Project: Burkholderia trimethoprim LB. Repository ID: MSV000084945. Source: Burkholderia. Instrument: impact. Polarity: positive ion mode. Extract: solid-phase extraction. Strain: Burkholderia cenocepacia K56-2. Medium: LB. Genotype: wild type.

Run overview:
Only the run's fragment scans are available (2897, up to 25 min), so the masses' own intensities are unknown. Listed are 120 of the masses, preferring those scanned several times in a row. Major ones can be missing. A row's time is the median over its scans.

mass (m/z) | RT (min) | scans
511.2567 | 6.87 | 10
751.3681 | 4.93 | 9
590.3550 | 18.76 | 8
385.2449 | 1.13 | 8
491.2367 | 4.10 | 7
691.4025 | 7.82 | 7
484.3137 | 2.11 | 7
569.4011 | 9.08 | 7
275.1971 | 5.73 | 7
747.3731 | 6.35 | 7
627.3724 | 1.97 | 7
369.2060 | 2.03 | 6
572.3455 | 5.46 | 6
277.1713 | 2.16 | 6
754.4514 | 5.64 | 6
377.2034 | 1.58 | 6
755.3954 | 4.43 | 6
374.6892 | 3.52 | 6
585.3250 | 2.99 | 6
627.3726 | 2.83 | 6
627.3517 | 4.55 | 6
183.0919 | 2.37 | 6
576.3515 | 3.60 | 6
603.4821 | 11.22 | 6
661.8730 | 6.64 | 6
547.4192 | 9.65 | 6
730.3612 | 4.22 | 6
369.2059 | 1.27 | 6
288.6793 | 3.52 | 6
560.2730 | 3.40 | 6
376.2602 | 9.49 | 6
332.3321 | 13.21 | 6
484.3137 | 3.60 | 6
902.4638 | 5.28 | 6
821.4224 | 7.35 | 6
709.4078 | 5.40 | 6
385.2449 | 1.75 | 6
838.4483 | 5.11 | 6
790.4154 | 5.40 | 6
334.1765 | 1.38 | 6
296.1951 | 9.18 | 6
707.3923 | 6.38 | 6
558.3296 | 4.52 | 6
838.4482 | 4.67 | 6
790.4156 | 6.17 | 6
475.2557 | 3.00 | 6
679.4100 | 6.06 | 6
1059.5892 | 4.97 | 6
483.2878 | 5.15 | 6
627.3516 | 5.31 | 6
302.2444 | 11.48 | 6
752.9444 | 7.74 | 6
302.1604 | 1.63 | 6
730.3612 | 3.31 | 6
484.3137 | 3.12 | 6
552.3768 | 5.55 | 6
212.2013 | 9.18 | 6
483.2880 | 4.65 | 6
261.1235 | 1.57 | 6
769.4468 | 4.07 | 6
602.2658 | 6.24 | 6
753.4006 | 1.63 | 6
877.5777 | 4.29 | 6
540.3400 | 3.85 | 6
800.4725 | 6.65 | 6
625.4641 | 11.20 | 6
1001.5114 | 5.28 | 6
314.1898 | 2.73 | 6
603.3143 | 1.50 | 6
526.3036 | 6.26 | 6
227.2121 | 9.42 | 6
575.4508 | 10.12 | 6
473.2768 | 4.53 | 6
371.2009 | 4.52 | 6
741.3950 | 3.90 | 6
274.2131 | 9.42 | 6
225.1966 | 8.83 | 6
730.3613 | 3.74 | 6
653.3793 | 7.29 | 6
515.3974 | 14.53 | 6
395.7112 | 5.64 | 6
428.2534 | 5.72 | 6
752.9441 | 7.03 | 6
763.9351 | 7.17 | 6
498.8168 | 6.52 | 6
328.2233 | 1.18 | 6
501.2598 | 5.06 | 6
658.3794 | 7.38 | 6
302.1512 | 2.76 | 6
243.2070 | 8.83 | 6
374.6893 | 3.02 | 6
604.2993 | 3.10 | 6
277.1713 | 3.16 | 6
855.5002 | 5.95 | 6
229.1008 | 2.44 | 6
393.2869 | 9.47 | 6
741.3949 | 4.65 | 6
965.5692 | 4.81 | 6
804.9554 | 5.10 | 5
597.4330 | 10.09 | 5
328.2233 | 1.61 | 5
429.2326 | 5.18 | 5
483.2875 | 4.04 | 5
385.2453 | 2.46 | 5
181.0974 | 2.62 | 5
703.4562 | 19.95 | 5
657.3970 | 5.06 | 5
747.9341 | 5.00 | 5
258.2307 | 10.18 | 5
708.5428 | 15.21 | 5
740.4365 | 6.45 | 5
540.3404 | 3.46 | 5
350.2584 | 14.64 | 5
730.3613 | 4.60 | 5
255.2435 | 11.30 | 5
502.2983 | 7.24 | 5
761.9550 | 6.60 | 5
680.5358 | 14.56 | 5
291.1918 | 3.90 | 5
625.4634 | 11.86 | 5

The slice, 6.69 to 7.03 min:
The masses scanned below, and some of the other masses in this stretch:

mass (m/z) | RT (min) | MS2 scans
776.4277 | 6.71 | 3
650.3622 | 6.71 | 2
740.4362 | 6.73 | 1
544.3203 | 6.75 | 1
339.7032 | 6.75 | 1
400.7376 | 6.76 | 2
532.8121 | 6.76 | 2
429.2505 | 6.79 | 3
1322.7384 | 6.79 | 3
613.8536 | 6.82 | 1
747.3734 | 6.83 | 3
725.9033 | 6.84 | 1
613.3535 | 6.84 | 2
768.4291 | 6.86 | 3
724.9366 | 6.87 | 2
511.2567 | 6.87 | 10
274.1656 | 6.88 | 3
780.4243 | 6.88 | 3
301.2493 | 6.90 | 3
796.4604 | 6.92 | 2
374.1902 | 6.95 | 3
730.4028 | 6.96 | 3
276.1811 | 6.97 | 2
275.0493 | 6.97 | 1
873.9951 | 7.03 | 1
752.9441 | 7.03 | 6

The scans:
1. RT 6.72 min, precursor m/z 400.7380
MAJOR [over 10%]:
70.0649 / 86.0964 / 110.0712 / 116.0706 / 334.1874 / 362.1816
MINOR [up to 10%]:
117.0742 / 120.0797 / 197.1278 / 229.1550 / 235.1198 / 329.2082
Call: By mass alone: 116.0706 C5H10NO2+, 110.0712 C5H8N3+, 86.0964 C5H12N+, 70.0649 C4H8N+. No formula scored well. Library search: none.

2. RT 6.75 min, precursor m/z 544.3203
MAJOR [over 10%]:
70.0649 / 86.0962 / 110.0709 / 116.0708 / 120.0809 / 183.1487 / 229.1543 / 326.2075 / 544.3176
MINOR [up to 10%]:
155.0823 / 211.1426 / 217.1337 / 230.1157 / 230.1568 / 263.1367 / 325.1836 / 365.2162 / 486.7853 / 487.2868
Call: By mass alone: 120.0809 C8H10N+, 116.0708 C5H10NO2+, 110.0709 C5H8N3+, 86.0962 C5H12N+, 70.0649 C4H8N+. No formula scored well. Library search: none.

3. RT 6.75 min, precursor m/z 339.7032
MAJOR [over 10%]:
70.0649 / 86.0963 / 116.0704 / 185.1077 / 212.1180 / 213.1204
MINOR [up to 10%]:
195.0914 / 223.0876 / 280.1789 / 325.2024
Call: By mass alone: 116.0704 C5H10NO2+, 86.0963 C5H12N+, 70.0649 C4H8N+. No formula scored well. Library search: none.

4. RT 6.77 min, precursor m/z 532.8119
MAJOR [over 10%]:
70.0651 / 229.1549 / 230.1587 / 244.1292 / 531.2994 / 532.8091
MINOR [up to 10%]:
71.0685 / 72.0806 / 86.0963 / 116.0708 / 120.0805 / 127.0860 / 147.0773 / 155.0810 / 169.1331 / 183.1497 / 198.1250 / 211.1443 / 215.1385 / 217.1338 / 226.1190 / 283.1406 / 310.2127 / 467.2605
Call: By mass alone: 155.0810 C7H11N2O2+, 127.0860 C6H11N2O+, 120.0805 C8H10N+, 86.0963 C5H12N+, 70.0651 C4H8N+. No formula scored well. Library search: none.

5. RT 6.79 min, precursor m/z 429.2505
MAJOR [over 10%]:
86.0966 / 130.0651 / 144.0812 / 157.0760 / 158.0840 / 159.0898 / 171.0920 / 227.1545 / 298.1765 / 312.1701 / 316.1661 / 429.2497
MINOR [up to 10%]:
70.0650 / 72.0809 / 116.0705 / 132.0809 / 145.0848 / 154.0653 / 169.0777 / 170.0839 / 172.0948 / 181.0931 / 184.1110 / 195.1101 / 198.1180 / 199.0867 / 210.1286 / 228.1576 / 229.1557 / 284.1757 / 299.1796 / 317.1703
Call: Assigned ions: 298.1765 C14H24N3O4+, 227.1545 C15H19N2+. C23H33N4O4+; most likely C23H32N4O4 as [M+H]+. No structure assigned.

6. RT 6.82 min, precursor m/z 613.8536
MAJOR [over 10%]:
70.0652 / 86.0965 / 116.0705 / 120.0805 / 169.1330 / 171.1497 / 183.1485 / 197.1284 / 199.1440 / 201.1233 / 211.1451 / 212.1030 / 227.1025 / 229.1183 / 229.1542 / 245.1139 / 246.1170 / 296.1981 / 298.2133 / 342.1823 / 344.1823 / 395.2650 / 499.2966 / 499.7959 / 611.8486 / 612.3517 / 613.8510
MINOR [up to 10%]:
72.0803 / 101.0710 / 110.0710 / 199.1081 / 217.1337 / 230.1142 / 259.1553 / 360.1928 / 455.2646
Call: By mass alone: 169.1330 C9H17N2O+, 120.0805 C8H10N+, 116.0705 C5H10NO2+, 86.0965 C5H12N+, 70.0652 C4H8N+. No formula scored well. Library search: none.

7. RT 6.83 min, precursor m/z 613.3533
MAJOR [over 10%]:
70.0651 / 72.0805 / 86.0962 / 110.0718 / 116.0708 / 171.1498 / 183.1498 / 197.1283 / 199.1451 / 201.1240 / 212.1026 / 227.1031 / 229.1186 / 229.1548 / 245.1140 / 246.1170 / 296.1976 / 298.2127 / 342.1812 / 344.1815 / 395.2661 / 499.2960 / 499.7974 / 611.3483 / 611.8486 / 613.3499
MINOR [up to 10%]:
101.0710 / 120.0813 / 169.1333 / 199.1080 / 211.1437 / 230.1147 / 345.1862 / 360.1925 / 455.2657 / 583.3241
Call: By mass alone: 169.1333 C9H17N2O+, 116.0708 C5H10NO2+, 86.0962 C5H12N+, 72.0805 C4H10N+, 70.0651 C4H8N+. No formula scored well. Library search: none.

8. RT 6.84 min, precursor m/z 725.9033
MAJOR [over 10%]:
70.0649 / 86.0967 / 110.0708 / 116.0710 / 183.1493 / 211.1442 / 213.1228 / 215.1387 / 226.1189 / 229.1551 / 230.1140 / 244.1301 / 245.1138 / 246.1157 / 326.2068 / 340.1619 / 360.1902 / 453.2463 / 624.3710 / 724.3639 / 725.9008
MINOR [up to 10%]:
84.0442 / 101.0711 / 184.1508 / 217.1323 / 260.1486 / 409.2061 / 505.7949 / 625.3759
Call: By mass alone: 116.0710 C5H10NO2+, 110.0708 C5H8N3+, 101.0711 C4H9N2O+, 86.0967 C5H12N+, 70.0649 C4H8N+. No formula scored well. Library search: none.

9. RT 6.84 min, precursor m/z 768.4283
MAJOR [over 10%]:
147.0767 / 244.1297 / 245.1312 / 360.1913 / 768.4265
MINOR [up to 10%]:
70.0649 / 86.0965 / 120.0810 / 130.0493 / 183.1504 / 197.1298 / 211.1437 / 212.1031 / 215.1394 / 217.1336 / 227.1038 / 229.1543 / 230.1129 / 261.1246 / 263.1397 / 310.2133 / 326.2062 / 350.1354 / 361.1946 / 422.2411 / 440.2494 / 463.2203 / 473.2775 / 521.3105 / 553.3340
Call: By mass alone: 147.0767 C5H11N2O3+, 120.0810 C8H10N+, 70.0649 C4H8N+. No formula scored well. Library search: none.

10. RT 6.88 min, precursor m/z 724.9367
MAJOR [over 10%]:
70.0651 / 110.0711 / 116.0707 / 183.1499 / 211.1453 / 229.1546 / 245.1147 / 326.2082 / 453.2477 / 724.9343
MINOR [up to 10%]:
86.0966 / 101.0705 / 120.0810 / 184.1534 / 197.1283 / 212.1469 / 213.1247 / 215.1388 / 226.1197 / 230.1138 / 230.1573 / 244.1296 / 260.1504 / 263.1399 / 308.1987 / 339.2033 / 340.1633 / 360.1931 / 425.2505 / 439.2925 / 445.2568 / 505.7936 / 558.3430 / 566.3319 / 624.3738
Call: By mass alone: 116.0707 C5H10NO2+, 110.0711 C5H8N3+, 101.0705 C4H9N2O+, 86.0966 C5H12N+, 70.0651 C4H8N+. No formula scored well. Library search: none.

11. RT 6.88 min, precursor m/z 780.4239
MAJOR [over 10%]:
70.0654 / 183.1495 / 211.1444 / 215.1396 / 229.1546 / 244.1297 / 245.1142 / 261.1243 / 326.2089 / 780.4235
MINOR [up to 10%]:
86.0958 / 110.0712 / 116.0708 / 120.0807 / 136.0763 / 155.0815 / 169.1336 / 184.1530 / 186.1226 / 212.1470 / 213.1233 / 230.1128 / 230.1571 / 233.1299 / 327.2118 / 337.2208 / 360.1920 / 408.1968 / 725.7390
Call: By mass alone: 155.0815 C7H11N2O2+, 120.0807 C8H10N+, 116.0708 C5H10NO2+, 110.0712 C5H8N3+, 70.0654 C4H8N+. No formula scored well. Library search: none.

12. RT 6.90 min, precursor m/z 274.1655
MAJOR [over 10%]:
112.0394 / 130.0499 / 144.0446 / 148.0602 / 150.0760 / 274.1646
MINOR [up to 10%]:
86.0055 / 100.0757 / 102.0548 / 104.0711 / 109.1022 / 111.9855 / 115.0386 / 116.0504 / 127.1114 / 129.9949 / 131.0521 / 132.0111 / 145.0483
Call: Assigned product ions: 148.0602 C5H10NO4+, 144.0446 C9H6NO+, 130.0499 C5H8NO3+, 112.0394 C5H6NO2+. C13H24NO5+; most likely C13H23NO5 as [M+H]+. No structure assigned. Likely class: Carboxylic acids and derivatives.
Structure candidates for C13H23NO5 [M+H]+, most likely first:
  Glu-C8:0, CCCCCCCC(=O)NC(CCC(=O)O)C(=O)O (0.27)
  none of these (0.73)

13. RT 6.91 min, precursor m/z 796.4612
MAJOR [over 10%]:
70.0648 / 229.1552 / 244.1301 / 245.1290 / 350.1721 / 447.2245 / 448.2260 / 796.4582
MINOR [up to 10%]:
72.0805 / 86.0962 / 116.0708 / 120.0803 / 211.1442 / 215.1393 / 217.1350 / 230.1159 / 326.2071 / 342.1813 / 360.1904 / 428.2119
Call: By mass alone: 120.0803 C8H10N+, 86.0962 C5H12N+, 72.0805 C4H10N+, 70.0648 C4H8N+. No formula scored well. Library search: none.

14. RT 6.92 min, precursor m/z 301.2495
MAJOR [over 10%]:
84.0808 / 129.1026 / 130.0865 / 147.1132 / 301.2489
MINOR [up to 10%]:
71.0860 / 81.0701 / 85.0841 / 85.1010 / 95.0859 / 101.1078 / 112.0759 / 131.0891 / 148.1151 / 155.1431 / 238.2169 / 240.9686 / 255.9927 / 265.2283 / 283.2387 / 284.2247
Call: Fragment formulas: 283.2387 C16H31N2O2+, 147.1132 C6H15N2O2+, 130.0865 C6H12NO2+, 129.1026 C6H13N2O+, 95.0859 C7H11+, 84.0808 C5H10N+. Tentatively Lys-C10:0, CCCCCCCCCC(=O)NC(CCCCN)C(=O)O (C16H32N2O3, [M+H]+). Likely class: Carboxylic acids and derivatives.
Structure candidates for C16H32N2O3 [M+H]+, most likely first:
  Lys-C10:0, CCCCCCCCCC(=O)NC(CCCCN)C(=O)O (0.66)
  none of these (0.34)

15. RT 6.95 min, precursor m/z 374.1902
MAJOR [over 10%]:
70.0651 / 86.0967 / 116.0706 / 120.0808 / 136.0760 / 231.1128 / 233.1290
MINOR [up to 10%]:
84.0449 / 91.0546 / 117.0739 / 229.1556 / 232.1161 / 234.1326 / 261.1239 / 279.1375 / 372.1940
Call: Tentative formulas, best first: C20H28N3O2S+, score 0.80. Top candidate: [M+H]+ of C20H27N3O2S. If C20H28N3O2S+: assigned ions: 233.1290 C13H17N2O2+, 231.1128 C13H15N2O2+, 136.0760 C8H10NO+, 116.0706 C5H10NO2+, 86.0967 C5H12N+, 70.0651 C4H8N+. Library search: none.

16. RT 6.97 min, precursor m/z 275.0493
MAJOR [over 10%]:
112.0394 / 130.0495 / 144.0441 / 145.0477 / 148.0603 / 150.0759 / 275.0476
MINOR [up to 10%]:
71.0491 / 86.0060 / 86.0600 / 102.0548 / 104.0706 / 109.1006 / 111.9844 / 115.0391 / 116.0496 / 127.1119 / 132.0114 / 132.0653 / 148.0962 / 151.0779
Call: Fragment formulas: 144.0441 C9H6NO+, 132.0114 C4H6NO2S+, 112.0394 C5H6NO2+, 86.0060 C3H4NS+. C13H11N2O3S+; most likely C13H10N2O3S as [M+H]+. No structure assigned.
Structure candidates for C13H10N2O3S [M+H]+, most likely first:
  Indolokine A4, O=C(C1=NC(C(=O)O)CS1)c1c[nH]c2ccccc12 (0.49)
  none of these (0.51)

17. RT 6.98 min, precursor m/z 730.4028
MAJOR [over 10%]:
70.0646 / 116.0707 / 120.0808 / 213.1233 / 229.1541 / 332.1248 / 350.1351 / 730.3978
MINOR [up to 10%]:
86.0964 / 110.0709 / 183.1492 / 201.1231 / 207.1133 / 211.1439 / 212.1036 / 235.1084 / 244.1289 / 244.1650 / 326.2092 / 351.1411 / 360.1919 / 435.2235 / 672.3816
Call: By mass alone: 120.0808 C8H10N+, 116.0707 C5H10NO2+, 110.0709 C5H8N3+, 86.0964 C5H12N+, 70.0646 C4H8N+. No formula scored well. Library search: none.

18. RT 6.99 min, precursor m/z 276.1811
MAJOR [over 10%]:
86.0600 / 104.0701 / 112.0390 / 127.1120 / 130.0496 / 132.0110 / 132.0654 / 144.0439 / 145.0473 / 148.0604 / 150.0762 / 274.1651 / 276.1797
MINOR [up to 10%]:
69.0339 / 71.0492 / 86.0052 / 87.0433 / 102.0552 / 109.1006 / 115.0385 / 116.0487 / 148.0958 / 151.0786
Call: Fragments: 150.0762 C5H12NO4+, 148.0604 C5H10NO4+, 132.0654 C5H10NO3+, 130.0496 C5H8NO3+, 127.1120 C8H15O+, 112.0390 C5H6NO2+. Tentative composition C13H26NO5+.

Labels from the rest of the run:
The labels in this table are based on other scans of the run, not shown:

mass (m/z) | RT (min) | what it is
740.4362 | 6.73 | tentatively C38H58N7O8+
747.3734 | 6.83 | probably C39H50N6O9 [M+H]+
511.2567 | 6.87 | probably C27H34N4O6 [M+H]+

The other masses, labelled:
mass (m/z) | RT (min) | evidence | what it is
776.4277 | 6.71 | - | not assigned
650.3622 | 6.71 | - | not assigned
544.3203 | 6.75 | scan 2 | not assigned
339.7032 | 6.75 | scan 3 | not assigned
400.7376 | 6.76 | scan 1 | not assigned
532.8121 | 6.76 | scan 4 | not assigned
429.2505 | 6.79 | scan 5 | probably C23H32N4O4 [M+H]+
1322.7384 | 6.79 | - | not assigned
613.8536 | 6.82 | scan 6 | not assigned
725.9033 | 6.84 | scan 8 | not assigned
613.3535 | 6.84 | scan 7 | not assigned
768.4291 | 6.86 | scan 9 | not assigned
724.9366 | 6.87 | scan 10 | not assigned
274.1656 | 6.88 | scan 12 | probably C13H23NO5 [M+H]+
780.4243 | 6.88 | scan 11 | not assigned
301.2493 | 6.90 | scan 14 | tentatively Lys-C10:0, C16H32N2O3 [M+H]+
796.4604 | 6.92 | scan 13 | not assigned
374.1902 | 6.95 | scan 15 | not assigned
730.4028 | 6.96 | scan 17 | not assigned
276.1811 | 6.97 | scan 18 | tentatively C13H26NO5+
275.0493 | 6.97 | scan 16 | probably C13H10N2O3S [M+H]+
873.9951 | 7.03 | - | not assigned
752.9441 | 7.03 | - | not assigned